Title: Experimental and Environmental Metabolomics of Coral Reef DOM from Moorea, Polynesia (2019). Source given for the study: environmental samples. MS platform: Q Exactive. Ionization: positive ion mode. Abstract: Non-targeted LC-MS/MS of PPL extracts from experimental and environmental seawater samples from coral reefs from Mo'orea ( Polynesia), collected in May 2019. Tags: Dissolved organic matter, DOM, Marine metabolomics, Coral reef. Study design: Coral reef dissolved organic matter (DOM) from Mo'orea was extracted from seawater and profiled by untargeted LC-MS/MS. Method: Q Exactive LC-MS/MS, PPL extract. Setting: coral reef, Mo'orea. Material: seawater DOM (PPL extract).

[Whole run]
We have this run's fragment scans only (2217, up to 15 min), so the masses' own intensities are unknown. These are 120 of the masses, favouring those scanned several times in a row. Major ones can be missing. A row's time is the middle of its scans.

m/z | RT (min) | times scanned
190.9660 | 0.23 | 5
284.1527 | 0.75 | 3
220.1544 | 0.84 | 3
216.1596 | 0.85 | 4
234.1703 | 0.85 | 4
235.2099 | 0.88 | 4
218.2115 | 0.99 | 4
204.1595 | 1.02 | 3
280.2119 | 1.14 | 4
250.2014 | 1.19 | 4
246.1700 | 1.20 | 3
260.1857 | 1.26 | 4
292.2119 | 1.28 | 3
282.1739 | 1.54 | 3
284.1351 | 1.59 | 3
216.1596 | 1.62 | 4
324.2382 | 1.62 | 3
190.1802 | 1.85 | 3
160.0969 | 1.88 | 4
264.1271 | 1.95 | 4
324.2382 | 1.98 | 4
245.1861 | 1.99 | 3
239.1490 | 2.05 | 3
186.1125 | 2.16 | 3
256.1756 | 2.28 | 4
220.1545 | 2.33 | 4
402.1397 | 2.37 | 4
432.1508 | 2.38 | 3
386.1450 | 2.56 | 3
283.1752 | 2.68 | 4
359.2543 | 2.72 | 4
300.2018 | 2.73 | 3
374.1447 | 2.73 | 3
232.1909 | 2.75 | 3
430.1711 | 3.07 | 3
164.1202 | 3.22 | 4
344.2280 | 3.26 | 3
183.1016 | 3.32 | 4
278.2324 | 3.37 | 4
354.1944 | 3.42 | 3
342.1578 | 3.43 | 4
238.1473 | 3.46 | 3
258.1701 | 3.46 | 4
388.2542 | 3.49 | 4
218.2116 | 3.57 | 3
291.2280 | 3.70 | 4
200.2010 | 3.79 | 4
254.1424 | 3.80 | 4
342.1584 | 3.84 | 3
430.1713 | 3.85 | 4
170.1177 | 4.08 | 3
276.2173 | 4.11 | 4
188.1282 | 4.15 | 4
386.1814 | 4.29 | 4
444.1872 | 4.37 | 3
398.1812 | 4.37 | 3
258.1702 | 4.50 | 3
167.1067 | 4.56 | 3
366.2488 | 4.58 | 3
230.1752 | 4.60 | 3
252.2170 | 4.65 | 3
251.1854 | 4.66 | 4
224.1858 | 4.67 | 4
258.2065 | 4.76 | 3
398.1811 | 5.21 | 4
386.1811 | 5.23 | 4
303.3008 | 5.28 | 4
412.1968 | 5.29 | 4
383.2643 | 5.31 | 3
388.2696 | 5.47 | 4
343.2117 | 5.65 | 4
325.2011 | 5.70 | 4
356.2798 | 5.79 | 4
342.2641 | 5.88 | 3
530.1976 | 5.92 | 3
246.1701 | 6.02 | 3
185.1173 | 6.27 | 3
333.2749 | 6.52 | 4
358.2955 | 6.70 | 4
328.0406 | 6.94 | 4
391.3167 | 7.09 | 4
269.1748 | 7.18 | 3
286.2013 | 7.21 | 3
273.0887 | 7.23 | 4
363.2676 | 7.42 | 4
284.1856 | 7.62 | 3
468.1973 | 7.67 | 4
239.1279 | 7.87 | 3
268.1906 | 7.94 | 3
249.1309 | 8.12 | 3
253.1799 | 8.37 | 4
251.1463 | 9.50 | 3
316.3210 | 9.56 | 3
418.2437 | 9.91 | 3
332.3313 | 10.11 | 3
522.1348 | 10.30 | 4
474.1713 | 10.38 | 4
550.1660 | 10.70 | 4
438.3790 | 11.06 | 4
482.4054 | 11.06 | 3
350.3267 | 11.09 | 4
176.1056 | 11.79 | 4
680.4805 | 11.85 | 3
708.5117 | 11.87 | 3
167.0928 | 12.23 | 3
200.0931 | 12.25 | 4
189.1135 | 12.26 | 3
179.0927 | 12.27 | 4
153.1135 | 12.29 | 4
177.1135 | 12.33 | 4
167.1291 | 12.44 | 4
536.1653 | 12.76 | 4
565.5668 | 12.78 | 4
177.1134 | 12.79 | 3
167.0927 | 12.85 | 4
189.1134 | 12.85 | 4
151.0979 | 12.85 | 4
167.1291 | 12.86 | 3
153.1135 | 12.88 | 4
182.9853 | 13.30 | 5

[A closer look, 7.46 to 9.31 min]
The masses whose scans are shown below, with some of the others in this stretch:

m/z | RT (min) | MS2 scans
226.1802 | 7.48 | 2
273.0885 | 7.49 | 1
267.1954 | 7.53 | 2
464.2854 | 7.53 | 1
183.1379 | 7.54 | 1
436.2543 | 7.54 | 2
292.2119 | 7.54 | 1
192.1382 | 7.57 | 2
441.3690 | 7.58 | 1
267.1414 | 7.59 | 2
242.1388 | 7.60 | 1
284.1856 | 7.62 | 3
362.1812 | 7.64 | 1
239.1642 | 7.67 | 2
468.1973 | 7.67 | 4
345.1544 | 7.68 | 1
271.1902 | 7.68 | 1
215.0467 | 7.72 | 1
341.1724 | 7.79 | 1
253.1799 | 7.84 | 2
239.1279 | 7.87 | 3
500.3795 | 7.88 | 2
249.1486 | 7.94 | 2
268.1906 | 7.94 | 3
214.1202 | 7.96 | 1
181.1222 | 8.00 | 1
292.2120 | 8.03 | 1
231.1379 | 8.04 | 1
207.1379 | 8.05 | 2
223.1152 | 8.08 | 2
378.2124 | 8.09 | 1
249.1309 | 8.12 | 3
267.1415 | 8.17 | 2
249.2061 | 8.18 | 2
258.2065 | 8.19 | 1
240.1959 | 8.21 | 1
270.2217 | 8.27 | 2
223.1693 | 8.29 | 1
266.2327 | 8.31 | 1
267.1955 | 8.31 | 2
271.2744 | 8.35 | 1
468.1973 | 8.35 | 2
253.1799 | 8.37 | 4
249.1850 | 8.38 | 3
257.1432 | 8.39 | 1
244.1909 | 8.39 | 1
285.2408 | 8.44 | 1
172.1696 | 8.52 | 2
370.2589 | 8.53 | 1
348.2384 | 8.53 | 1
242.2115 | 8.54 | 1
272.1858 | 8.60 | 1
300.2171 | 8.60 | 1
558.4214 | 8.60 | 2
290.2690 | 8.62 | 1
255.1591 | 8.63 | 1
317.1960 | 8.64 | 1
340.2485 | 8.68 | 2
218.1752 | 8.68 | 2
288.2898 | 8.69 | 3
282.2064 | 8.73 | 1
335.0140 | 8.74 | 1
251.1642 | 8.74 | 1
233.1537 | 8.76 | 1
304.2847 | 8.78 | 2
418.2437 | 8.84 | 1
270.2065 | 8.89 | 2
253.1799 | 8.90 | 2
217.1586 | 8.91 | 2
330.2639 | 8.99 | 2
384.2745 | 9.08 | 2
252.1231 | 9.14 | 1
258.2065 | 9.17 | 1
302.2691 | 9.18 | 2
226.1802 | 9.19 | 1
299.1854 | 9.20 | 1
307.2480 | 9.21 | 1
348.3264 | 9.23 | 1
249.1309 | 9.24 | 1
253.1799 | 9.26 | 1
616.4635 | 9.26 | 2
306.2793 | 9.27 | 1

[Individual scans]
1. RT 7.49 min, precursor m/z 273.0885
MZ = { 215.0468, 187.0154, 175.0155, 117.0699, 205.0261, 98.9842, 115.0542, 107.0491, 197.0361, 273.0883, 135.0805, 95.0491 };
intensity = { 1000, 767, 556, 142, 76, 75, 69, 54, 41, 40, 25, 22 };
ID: Tentative composition C12H18O5P+.
Peaks:
98.9842: H4O4P+ (loss of C12H14O)
107.0491: C7H7O+ (loss of C5H11O4P)
115.0542: C9H7+
117.0699: C9H9+ (loss of C3H9O5P)
175.0155: C6H8O4P+ (loss of C6H10O)
187.0154: C7H8O4P+ (loss of C5H10O)
197.0361: C9H10O3P+ (loss of C3H8O2)
205.0261: C7H10O5P+ (loss of C5H8)
215.0468: C9H12O4P+ (loss of C3H6O)
273.0883: precursor

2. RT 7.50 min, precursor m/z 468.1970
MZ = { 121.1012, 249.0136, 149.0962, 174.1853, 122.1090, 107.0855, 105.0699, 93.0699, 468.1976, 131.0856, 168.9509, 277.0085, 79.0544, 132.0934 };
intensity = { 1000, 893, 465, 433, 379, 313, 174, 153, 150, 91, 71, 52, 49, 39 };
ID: Small ions: 174.1853 C10H24NO+, 149.0962 C10H13O+, 131.0856 C10H11+, 121.1012 C9H13+, 107.0855 C8H11+, 105.0699 C8H9+, 93.0699 C7H9+.

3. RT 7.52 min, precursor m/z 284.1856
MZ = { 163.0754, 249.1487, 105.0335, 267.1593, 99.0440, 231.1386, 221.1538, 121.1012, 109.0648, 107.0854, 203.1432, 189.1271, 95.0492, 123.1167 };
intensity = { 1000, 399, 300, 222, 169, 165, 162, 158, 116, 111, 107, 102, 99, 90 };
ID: Ion C15H26NO4+, likely [M+NH4]+ of C15H22O4; structure open.
Peaks:
95.0492: C6H7O+ (loss of C9H19NO3)
99.0440: C5H7O2+ (loss of C10H19NO2)
105.0335: C7H5O+
107.0854: C8H11+ (loss of C7H15NO4)
109.0648: C7H9O+ (loss of C8H17NO3)
121.1012: C9H13+ (loss of C6H13NO4)
123.1167: C9H15+ (loss of C6H11NO4)
189.1271: C13H17O+
203.1432: C14H19O+
221.1538: C14H21O2+ (loss of CH5NO2)
231.1386: C15H19O2+ (loss of 2 H2O + NH3)
249.1487: C15H21O3+ (loss of H2O + NH3)
267.1593: C15H23O4+ (loss of NH3)

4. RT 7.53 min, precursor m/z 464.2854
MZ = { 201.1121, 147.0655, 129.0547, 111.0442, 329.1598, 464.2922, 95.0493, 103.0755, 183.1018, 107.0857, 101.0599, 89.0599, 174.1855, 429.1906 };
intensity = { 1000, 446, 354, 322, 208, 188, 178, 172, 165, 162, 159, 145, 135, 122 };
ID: Ion C22H42NO9+, likely [M+NH4]+ of C22H38O9; structure open.
Peaks:
89.0599: C4H9O2+
95.0493: C6H7O+
101.0599: C5H9O2+
103.0755: C5H11O2+
107.0857: C8H11+
111.0442: C6H7O2+
129.0547: C6H9O3+
147.0655: C6H11O4+
174.1855: C10H24NO+
183.1018: C10H15O3+
201.1121: C10H17O4+

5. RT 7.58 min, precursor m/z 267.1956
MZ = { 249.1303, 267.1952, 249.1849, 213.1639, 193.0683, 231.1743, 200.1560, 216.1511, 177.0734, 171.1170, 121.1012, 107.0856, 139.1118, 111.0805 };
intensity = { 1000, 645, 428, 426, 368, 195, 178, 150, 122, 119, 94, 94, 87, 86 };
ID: Ion C16H27O3+, likely [M+H]+ of C16H26O3; structure open.
Peaks:
107.0856: C8H11+ (loss of C8H16O3)
111.0805: C7H11O+ (loss of C9H16O2)
121.1012: C9H13+ (loss of C7H14O3)
139.1118: C9H15O+ (loss of C7H12O2)
171.1170: C13H15+
200.1560: C15H20+•
213.1639: C16H21+ (loss of 3 H2O)
216.1511: C15H20O+•
231.1743: C16H23O+ (loss of 2 H2O)
249.1849: C16H25O2+ (loss of H2O)
267.1952: precursor

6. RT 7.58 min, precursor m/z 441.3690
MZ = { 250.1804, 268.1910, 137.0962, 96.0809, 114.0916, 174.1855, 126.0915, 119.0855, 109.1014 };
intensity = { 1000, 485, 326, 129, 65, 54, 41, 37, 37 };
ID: Small ions: 174.1855 C10H24NO+, 137.0962 C9H13O+, 114.0916 C6H12NO+, 96.0809 C6H10N+. Candidate ion formulas, none certain: C25H49N2O4+, score 0.32.

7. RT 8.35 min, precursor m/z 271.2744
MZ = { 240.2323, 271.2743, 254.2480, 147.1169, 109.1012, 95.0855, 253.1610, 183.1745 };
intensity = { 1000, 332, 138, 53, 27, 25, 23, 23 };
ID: Ion C16H35N2O+, likely [M+H]+ of C16H34N2O; structure open.
Peaks:
147.1169: C11H15+
240.2323: C15H30NO+ (loss of CH5N)
254.2480: C16H32NO+ (loss of NH3)
271.2743: precursor
Possible structures for C16H34N2O [M+H]+ (probability):
N-[3-(methylamino)propyl]dodecanamide, CCCCCCCCCCCC(=O)NCCCNC, p=10%
N-(3-aminopropyl)-N-methyldodecanamide, CCCCCCCCCCCC(=O)N(C)CCCN, p=4%
none of these, p=86%

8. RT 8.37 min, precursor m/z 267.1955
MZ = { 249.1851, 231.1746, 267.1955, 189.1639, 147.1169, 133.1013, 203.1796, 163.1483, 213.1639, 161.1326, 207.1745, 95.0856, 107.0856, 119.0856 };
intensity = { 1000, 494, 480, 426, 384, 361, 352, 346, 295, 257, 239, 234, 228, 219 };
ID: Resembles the [M+H-H2O]+ spectrum of 12,15-dihydroxy-7-methyl-8-oxabicyclo[11.3.0]hexadeca-2,10-dien-9-one (CC1CCCC=CC2CC(O)CC2C(O)C=CC(=O)O1, m/z 263.1642); the precursor differs by +H4. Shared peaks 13, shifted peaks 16. Ion formula C16H27O3+. The formula is firmer than the structure.
Peaks:
95.0856: C7H11+ (loss of C9H16O3)
107.0856: C8H11+ (loss of C8H16O3)
119.0856: C9H11+ (loss of C7H16O3)
133.1013: C10H13+ (loss of C6H14O3)
147.1169: C11H15+ (loss of C5H12O3)
161.1326: C12H17+ (loss of C4H10O3)
163.1483: C12H19+ (loss of C4H8O3)
189.1639: C14H21+ (loss of C2H6O3)
203.1796: C15H23+ (loss of CH2O2 + H2O)
207.1745: C14H23O+ (loss of C2H4O2)
213.1639: C16H21+ (loss of 3 H2O)
231.1746: C16H23O+ (loss of 2 H2O)
249.1851: C16H25O2+ (loss of H2O)
267.1955: precursor

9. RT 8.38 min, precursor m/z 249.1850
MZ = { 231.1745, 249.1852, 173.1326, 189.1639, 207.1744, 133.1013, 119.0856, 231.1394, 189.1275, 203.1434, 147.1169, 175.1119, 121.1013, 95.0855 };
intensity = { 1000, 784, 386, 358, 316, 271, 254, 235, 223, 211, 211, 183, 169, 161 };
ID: The ion is C16H25O2+.
Peaks:
95.0855: C7H11+ (loss of C9H14O2)
119.0856: C9H11+ (loss of C7H14O2)
121.1013: C9H13+ (loss of C7H12O2)
133.1013: C10H13+ (loss of C6H12O2)
147.1169: C11H15+ (loss of C5H10O2)
173.1326: C13H17+ (loss of C3H8O2)
175.1119: C12H15O+ (loss of C4H10O)
189.1275: C13H17O+ (loss of C3H8O)
189.1639: C14H21+ (loss of C2H4O2)
203.1434: C14H19O+ (loss of C2H6O)
207.1744: C14H23O+ (loss of C2H2O)
231.1745: C16H23O+ (loss of H2O)
249.1852: precursor

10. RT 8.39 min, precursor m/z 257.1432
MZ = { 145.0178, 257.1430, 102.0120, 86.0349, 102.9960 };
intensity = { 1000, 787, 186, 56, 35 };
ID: Ion C11H21N4OS+, likely [M+H]+ of C11H20N4OS; structure open.

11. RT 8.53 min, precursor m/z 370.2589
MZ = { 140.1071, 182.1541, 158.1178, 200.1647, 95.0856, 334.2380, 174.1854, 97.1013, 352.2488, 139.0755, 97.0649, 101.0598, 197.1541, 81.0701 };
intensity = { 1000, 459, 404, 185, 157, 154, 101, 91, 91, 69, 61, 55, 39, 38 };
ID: The ion is C20H36NO5+.
Peaks:
95.0856: C7H11+
97.0649: C6H9O+
97.1013: C7H13+
101.0598: C5H9O2+
139.0755: C8H11O2+
140.1071: C8H14NO+
158.1178: C8H16NO2+
174.1854: C10H24NO+ (loss of C10H12O4)
182.1541: C11H20NO+ (loss of C9H16O4)
200.1647: C11H22NO2+ (loss of C9H14O3)
334.2380: C20H32NO3+ (loss of 2 H2O)
352.2488: C20H34NO4+ (loss of H2O)

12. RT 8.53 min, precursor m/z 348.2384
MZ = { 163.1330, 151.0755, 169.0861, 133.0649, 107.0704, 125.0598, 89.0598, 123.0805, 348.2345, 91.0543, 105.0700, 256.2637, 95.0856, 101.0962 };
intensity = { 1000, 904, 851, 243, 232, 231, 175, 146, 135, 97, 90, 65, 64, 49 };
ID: Ion C17H34NO6+, likely [M+NH4]+ of C17H30O6; structure open.
Peaks:
89.0598: C4H9O2+
91.0543: C7H7+
95.0856: C7H11+
101.0962: C6H13O+
105.0700: C8H9+
107.0704: C4H11O3+
123.0805: C8H11O+
125.0598: C7H9O2+
133.0649: C9H9O+
151.0755: C9H11O2+
163.1330: C8H19O3+ (loss of C9H15NO3)
169.0861: C9H13O3+
348.2345: precursor

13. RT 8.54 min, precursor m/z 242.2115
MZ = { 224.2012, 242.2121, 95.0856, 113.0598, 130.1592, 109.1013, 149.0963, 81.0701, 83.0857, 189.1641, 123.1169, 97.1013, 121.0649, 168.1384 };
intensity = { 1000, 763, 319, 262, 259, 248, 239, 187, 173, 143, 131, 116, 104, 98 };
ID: Ion C14H28NO2+, likely [M+H]+ of C14H27NO2; structure open.
Peaks:
81.0701: C6H9+ (loss of C8H19NO2)
83.0857: C6H11+ (loss of C8H17NO2)
95.0856: C7H11+ (loss of C7H17NO2)
97.1013: C7H13+ (loss of C7H15NO2)
109.1013: C8H13+ (loss of C6H15NO2)
113.0598: C6H9O2+ (loss of C8H19N)
121.0649: C8H9O+
123.1169: C9H15+ (loss of C5H13NO2)
130.1592: C8H20N+ (loss of C6H8O2)
168.1384: C10H18NO+ (loss of C4H10O)
189.1641: C14H21+ (loss of 2 H2O + NH3)
224.2012: C14H26NO+ (loss of H2O)
242.2121: precursor

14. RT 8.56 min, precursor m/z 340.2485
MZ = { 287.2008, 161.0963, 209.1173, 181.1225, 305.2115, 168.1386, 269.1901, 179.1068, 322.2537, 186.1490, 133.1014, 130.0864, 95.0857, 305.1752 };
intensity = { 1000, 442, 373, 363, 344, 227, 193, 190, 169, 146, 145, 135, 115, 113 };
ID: The ion is C19H34NO4+.
Peaks:
95.0857: C7H11+
133.1014: C10H13+
161.0963: C11H13O+
168.1386: C10H18NO+ (loss of C9H16O3)
179.1068: C11H15O2+ (loss of C8H19NO2)
181.1225: C11H17O2+ (loss of C8H17NO2)
186.1490: C10H20NO2+ (loss of C9H14O2)
209.1173: C12H17O3+ (loss of C7H17NO)
269.1901: C19H25O+
287.2008: C19H27O2+ (loss of 2 H2O + NH3)
305.2115: C19H29O3+ (loss of H2O + NH3)

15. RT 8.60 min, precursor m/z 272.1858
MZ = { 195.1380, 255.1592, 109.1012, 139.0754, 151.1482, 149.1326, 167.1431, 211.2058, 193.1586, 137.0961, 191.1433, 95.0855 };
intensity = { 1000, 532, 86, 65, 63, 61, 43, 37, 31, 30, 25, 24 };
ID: The ion is C14H26NO4+.
Peaks:
109.1012: C8H13+ (loss of C6H13NO4)
139.0754: C8H11O2+ (loss of C6H15NO2)
149.1326: C11H17+ (loss of C3H9NO4)
151.1482: C11H19+ (loss of C3H7NO4)
167.1431: C11H19O+ (loss of C3H7NO3)
195.1380: C12H19O2+ (loss of C2H7NO2)
255.1592: C14H23O4+ (loss of NH3)

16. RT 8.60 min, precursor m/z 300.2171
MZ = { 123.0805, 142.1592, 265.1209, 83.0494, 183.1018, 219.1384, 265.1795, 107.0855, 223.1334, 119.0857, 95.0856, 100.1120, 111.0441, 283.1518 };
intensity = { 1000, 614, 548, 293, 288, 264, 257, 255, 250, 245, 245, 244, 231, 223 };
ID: The ion is C16H30NO4+.
Peaks:
83.0494: C5H7O+
95.0856: C7H11+
107.0855: C8H11+ (loss of C8H19NO4)
111.0441: C6H7O2+ (loss of C10H23NO2)
119.0857: C9H11+
123.0805: C8H11O+ (loss of C8H19NO3)
183.1018: C10H15O3+ (loss of C6H15NO)
219.1384: C14H19O2+
223.1334: C13H19O3+
265.1795: C16H25O3+ (loss of H2O + NH3)

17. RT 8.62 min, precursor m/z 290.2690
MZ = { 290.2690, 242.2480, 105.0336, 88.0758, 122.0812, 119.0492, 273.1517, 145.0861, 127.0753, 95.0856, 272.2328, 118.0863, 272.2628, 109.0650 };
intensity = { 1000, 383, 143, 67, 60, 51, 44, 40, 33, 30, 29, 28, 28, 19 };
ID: The ion is C16H36NO3+.
Peaks:
88.0758: C4H10NO+
95.0856: C7H11+
109.0650: C7H9O+
118.0863: C5H12NO2+ (loss of C11H24O)
122.0812: C4H12NO3+ (loss of C12H24)
127.0753: C7H11O2+
145.0861: C7H13O3+
242.2480: C15H32NO+ (loss of CH4O2)
290.2690: precursor

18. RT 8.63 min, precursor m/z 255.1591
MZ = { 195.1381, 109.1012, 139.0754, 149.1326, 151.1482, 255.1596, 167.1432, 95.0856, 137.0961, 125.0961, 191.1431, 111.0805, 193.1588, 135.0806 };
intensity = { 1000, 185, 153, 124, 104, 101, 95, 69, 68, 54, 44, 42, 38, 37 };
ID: The ion is C14H23O4+.
Peaks:
95.0856: C7H11+ (loss of C7H12O4)
109.1012: C8H13+ (loss of C6H10O4)
111.0805: C7H11O+ (loss of C7H12O3)
125.0961: C8H13O+ (loss of C6H10O3)
137.0961: C9H13O+ (loss of C5H10O3)
139.0754: C8H11O2+ (loss of C6H12O2)
149.1326: C11H17+ (loss of C3H6O4)
151.1482: C11H19+ (loss of C3H4O4)
167.1432: C11H19O+ (loss of C3H4O3)
191.1431: C13H19O+ (loss of CH2O2 + H2O)
195.1381: C12H19O2+ (loss of C2H4O2)
255.1596: precursor

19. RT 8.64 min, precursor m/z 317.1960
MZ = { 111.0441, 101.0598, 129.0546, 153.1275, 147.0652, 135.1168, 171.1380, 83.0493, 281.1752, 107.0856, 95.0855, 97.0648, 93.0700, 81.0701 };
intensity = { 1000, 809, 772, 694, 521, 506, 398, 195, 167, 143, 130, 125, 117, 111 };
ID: Ion C16H29O6+, likely [M+H]+ of C16H28O6; structure open.
Peaks:
81.0701: C6H9+
83.0493: C5H7O+
93.0700: C7H9+
95.0855: C7H11+
97.0648: C6H9O+
101.0598: C5H9O2+
107.0856: C8H11+
111.0441: C6H7O2+
129.0546: C6H9O3+ (loss of C10H20O3)
135.1168: C10H15+ (loss of C6H14O6)
147.0652: C6H11O4+ (loss of C10H18O2)
153.1275: C10H17O+ (loss of C6H12O5)
171.1380: C10H19O2+ (loss of C6H10O4)
281.1752: C16H25O4+ (loss of 2 H2O)

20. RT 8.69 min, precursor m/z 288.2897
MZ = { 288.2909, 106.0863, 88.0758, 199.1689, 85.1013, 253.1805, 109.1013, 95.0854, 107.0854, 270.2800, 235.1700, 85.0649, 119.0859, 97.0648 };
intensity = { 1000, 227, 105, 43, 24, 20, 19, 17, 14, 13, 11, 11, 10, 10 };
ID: The ion is C17H38NO2+.
Peaks:
85.0649: C5H9O+
85.1013: C6H13+
95.0854: C7H11+
97.0648: C6H9O+
107.0854: C8H11+
109.1013: C8H13+
270.2800: C17H36NO+ (loss of H2O)
288.2909: precursor

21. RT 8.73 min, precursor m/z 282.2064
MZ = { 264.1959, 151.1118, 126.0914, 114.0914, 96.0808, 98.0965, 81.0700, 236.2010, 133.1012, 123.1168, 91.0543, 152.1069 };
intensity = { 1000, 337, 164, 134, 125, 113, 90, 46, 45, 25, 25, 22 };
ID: The ion is C16H28NO3+.
Peaks:
81.0700: C6H9+
96.0808: C6H10N+ (loss of C10H18O3)
98.0965: C6H12N+ (loss of C10H16O3)
114.0914: C6H12NO+ (loss of C10H16O2)
126.0914: C7H12NO+ (loss of C9H16O2)
133.1012: C10H13+ (loss of C6H15NO3)
151.1118: C10H15O+ (loss of C6H13NO2)
236.2010: C15H26NO+ (loss of CH2O2)
264.1959: C16H26NO2+ (loss of H2O)

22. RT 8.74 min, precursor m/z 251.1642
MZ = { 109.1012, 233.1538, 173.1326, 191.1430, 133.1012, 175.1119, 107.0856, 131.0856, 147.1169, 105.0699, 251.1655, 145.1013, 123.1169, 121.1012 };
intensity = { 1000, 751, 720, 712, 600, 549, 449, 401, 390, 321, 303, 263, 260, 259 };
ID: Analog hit: Dihydroartemisinin | CC1CCC2C(C)C(O)OC3OC4(C)CCC1C32OO4 | [M+H-2H2O]+ | delta +2.0157 | +H2. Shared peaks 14, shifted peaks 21. That gives C15H23O3+. Most simply two more hydrogens (a reduced form), position undetermined. Treat the relationship as a lead only.
Peaks:
105.0699: C8H9+ (loss of C7H14O3)
107.0856: C8H11+ (loss of C7H12O3)
109.1012: C8H13+ (loss of C7H10O3)
121.1012: C9H13+ (loss of C6H10O3)
123.1169: C9H15+ (loss of C6H8O3)
131.0856: C10H11+ (loss of C5H12O3)
133.1012: C10H13+ (loss of C5H10O3)
145.1013: C11H13+ (loss of C4H10O3)
147.1169: C11H15+ (loss of C4H8O3)
173.1326: C13H17+ (loss of C2H6O3)
175.1119: C12H15O+ (loss of C3H8O2)
191.1430: C13H19O+ (loss of C2H4O2)
233.1538: C15H21O2+ (loss of H2O)
251.1655: precursor

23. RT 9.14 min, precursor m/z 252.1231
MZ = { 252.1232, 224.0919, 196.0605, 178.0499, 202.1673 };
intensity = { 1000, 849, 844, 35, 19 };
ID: The ion is C13H18NO4+. Likely class: Pyridines and derivatives.
Peaks:
178.0499: C9H8NO3+ (loss of C4H10O)
196.0605: C9H10NO4+ (loss of C4H8)
224.0919: C11H14NO4+ (loss of C2H4)
252.1232: precursor

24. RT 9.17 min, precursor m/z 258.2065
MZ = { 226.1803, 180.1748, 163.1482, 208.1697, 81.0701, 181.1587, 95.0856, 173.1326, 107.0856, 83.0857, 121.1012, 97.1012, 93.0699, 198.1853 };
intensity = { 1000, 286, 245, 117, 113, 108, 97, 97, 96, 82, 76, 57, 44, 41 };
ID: The ion is C14H28NO3+. Likely class: Fatty Acyls.
Peaks:
81.0701: C6H9+ (loss of C8H19NO3)
83.0857: C6H11+ (loss of C8H17NO3)
93.0699: C7H9+
95.0856: C7H11+ (loss of C7H17NO3)
97.1012: C7H13+ (loss of C7H15NO3)
107.0856: C8H11+
121.1012: C9H13+
163.1482: C12H19+
173.1326: C13H17+
180.1748: C12H22N+ (loss of C2H6O3)
181.1587: C12H21O+ (loss of C2H7NO2)
198.1853: C12H24NO+ (loss of C2H4O2)
208.1697: C13H22NO+
226.1803: C13H24NO2+ (loss of CH4O)

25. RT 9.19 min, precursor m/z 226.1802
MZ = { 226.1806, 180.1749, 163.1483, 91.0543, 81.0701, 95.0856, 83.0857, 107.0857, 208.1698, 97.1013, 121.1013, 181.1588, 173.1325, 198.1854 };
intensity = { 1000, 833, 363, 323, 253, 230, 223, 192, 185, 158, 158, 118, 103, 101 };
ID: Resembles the [M+H-H2O]+ spectrum of Brassylic acid (O=C(O)CCCCCCCCCCCC(=O)O, m/z 227.1642); the precursor differs by +HN -O. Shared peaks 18, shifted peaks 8. Ion formula C13H24NO2+. Treat the relationship as a lead only.
Peaks:
81.0701: C6H9+ (loss of C7H15NO2)
83.0857: C6H11+ (loss of C7H13NO2)
91.0543: C7H7+
95.0856: C7H11+ (loss of C6H13NO2)
97.1013: C7H13+ (loss of C6H11NO2)
107.0857: C8H11+ (loss of C5H13NO2)
121.1013: C9H13+ (loss of C4H11NO2)
163.1483: C12H19+ (loss of CH5NO2)
173.1325: C13H17+ (loss of 2 H2O + NH3)
180.1749: C12H22N+ (loss of CH2O2)
181.1588: C12H21O+ (loss of CH3NO)
208.1698: C13H22NO+ (loss of H2O)
226.1806: precursor

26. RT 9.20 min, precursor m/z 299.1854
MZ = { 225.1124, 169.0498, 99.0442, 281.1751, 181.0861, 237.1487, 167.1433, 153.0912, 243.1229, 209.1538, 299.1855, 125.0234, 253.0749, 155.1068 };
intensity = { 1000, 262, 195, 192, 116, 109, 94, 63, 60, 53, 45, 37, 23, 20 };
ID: The ion is C16H27O5+.
Peaks:
99.0442: C5H7O2+
153.0912: C9H13O2+ (loss of C7H14O3)
167.1433: C11H19O+ (loss of C5H8O4)
169.0498: C8H9O4+ (loss of C8H18O)
181.0861: C10H13O3+ (loss of C6H14O2)
209.1538: C13H21O2+ (loss of C3H6O3)
225.1124: C12H17O4+ (loss of C4H10O)
237.1487: C14H21O3+ (loss of C2H6O2)
243.1229: C12H19O5+ (loss of C4H8)
281.1751: C16H25O4+ (loss of H2O)
299.1855: precursor

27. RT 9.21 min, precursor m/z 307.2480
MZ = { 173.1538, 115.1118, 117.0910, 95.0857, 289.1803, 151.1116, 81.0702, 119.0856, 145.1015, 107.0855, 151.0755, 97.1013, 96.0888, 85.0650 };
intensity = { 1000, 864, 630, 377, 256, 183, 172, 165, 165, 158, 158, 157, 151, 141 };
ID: Ion C16H35O5+, likely [M+H]+ of C16H34O5; structure open.
Peaks:
81.0702: C6H9+
85.0650: C5H9O+
95.0857: C7H11+
97.1013: C7H13+
107.0855: C8H11+
115.1118: C7H15O+ (loss of C9H20O4)
117.0910: C6H13O2+ (loss of C10H22O3)
119.0856: C9H11+
145.1015: C11H13+
151.1116: C10H15O+
173.1538: C10H21O2+ (loss of C6H14O3)
Possible structures for C16H34O5 [M+H]+ (probability):
CCCCOCC(C)OCC(C)OCC(C)OCC(C)O, p=23%
2-[2-[2-(2-butoxypropoxy)propoxy]propoxy]propan-1-ol, CCCCOC(C)COC(C)COC(C)COC(C)CO, p=7%
none of these, p=70%

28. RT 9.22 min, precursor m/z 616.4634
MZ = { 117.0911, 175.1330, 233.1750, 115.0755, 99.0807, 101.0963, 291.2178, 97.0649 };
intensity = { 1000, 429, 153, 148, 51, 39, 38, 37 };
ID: [M+NH4]+ of C30H62O11: PPG (10), CC(O)COC(C)COC(C)COC(C)COC(C)COC(C)COC(C)COC(C)COC(C)COC(C)CO, or an isomer much like it. Likely class: Organooxygen compounds.
Peaks:
99.0807: C6H11O+
115.0755: C6H11O2+
117.0911: C6H13O2+
175.1330: C9H19O3+
233.1750: C12H25O4+
Possible structures for C30H62O11 [M+NH4]+ (probability):
PPG (10), CC(O)COC(C)COC(C)COC(C)COC(C)COC(C)COC(C)COC(C)COC(C)COC(C)CO, p=48%
CC(O)COC(C)COC(C)COC(C)COC(C)COCC(C)OCC(C)OCC(C)OCC(C)OCC(C)O, p=10%
none of these, p=42%

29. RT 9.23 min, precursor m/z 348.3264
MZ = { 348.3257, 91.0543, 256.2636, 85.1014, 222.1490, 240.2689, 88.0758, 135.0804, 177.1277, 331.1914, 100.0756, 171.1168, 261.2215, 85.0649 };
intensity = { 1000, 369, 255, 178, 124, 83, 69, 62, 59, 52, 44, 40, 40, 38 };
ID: The ion is C23H42NO+. Likely class: Benzene and substituted derivatives.
Peaks:
85.0649: C5H9O+
85.1014: C6H13+
88.0758: C4H10NO+
91.0543: C7H7+
100.0756: C5H10NO+
135.0804: C9H11O+
171.1168: C13H15+
177.1277: C12H17O+ (loss of C11H25N)
240.2689: C16H34N+ (loss of C7H8O)
256.2636: C16H34NO+ (loss of C7H8)
261.2215: C18H29O+ (loss of C5H13N)
348.3257: precursor

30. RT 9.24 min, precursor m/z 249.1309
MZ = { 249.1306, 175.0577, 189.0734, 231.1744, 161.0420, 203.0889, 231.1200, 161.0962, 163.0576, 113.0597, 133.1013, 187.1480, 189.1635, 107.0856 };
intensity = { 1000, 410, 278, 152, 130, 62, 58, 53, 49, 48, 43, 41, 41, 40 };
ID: The ion is C15H21OS+.
Peaks:
107.0856: C8H11+ (loss of C7H10OS)
133.1013: C10H13+ (loss of C5H8OS)
161.0420: C10H9S+ (loss of C5H12O)
161.0962: C11H13O+ (loss of C4H8S)
163.0576: C10H11S+ (loss of C5H10O)
175.0577: C11H11S+ (loss of C4H10O)
187.1480: C14H19+ (loss of CH2OS)
189.0734: C12H13S+ (loss of C3H8O)
189.1635: C14H21+ (loss of COS)
203.0889: C13H15S+ (loss of C2H6O)
231.1200: C15H19S+ (loss of H2O)
249.1306: precursor

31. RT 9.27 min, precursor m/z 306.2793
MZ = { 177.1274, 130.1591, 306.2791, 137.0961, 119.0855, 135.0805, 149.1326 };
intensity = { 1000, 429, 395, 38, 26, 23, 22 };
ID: Ion C20H36NO+, likely [M+H]+ of C20H35NO; structure open. Likely class: Benzene and substituted derivatives.
Peaks:
130.1591: C8H20N+ (loss of C12H16O)
177.1274: C12H17O+ (loss of C8H19N)
306.2791: precursor
Possible structures for C20H35NO [M+H]+ (probability):
2-tert-butyl-6-[(dibutylamino)methyl]-4-methylphenol, CCCCN(CCCC)Cc1cc(C)cc(C(C)(C)C)c1O, p=34%
2-tert-butyl-4-[(dibutylamino)methyl]-6-methylphenol, CCCCN(CCCC)Cc1cc(C)c(O)c(C(C)(C)C)c1, p=4%
none of these, p=62%

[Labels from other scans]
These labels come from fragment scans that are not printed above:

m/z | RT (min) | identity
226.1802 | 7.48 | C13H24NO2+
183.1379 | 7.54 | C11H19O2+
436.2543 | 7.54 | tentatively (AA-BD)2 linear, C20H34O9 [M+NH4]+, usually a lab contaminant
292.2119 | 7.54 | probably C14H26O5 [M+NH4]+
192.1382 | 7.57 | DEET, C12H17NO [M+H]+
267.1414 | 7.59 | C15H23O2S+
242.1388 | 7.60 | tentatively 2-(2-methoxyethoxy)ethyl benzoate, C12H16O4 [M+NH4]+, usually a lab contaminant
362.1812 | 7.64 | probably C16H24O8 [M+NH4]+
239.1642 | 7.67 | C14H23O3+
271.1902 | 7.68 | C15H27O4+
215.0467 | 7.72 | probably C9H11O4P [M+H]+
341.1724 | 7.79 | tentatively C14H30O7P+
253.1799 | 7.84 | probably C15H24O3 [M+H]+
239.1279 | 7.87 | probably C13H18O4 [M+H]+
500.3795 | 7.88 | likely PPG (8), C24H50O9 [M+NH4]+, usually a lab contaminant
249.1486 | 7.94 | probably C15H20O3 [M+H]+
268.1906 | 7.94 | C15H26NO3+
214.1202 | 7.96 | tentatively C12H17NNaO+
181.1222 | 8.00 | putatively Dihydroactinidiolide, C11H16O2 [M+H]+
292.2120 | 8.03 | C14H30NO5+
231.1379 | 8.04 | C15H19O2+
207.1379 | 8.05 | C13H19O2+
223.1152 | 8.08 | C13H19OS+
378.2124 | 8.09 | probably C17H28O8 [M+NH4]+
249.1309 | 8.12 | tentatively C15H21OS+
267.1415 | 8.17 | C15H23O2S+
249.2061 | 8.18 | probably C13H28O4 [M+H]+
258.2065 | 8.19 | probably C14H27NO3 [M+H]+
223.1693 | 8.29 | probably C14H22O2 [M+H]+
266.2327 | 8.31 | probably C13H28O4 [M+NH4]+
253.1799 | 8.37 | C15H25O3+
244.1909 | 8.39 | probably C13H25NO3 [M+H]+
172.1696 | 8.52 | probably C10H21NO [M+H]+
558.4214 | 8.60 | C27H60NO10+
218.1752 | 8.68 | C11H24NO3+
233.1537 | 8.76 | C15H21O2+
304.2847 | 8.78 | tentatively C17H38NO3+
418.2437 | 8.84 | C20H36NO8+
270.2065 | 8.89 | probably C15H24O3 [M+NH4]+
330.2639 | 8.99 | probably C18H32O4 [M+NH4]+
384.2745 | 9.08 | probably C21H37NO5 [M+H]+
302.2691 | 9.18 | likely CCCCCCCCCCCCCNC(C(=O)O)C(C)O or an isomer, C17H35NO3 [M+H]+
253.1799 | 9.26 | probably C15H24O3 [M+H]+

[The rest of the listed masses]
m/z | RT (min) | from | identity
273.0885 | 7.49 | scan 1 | tentatively C12H18O5P+
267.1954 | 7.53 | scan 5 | probably C16H26O3 [M+H]+
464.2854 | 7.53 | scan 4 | probably C22H38O9 [M+NH4]+
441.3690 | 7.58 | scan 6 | unlabelled
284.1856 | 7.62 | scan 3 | probably C15H22O4 [M+NH4]+
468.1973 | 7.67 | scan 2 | unlabelled
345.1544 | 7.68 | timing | probably [M+H]+ of the molecule that gives 362.1812 (C16H24O8)
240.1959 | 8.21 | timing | probably [M+NH4]+ of the molecule that gives 223.1693 (C14H22O2)
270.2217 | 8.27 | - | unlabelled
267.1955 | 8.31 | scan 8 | C16H27O3+
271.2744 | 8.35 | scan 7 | probably C16H34N2O [M+H]+
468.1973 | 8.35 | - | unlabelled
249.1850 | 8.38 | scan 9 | C16H25O2+
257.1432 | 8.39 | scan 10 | probably C11H20N4OS [M+H]+
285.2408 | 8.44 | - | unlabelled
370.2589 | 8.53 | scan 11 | C20H36NO5+
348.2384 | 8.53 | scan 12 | probably C17H30O6 [M+NH4]+
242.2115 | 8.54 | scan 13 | probably C14H27NO2 [M+H]+
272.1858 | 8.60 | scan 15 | C14H26NO4+
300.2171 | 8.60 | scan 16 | C16H30NO4+
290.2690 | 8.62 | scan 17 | C16H36NO3+
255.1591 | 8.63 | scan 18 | C14H23O4+
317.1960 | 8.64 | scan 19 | probably C16H28O6 [M+H]+
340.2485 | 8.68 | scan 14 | C19H34NO4+
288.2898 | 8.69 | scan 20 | C17H38NO2+
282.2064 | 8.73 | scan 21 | C16H28NO3+
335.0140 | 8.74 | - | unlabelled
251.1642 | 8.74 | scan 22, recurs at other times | C15H23O3+ (perhaps background, or a peak's tail)
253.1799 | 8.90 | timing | probably [M+H]+ of the molecule that gives 270.2065 (C15H24O3)
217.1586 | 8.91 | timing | probably [M+H-2H2O]+ of the molecule that gives 270.2065 (C15H24O3)
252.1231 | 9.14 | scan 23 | C13H18NO4+
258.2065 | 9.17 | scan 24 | C14H28NO3+
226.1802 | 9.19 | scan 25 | C13H24NO2+
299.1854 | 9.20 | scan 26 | C16H27O5+
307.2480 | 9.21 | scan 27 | probably C16H34O5 [M+H]+
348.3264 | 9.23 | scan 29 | C23H42NO+
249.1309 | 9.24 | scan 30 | C15H21OS+
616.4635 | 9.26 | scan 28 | PPG (10) or an isomer, C30H62O11 [M+NH4]+, usually a lab contaminant
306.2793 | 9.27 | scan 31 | probably C20H35NO [M+H]+

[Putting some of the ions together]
- At 7.64 min, 2 masses probably come from one molecule, C16H24O8: 362.1812 [M+NH4]+ and 345.1544 [M+H]+.
- At 8.29 min, 2 masses probably come from one molecule, C14H22O2: 223.1693 [M+H]+ and 240.1959 [M+NH4]+.
- At 8.89 min, 3 masses probably come from one molecule, C15H24O3: 270.2065 [M+NH4]+, 253.1799 [M+H]+ and 217.1586 [M+H-2H2O]+.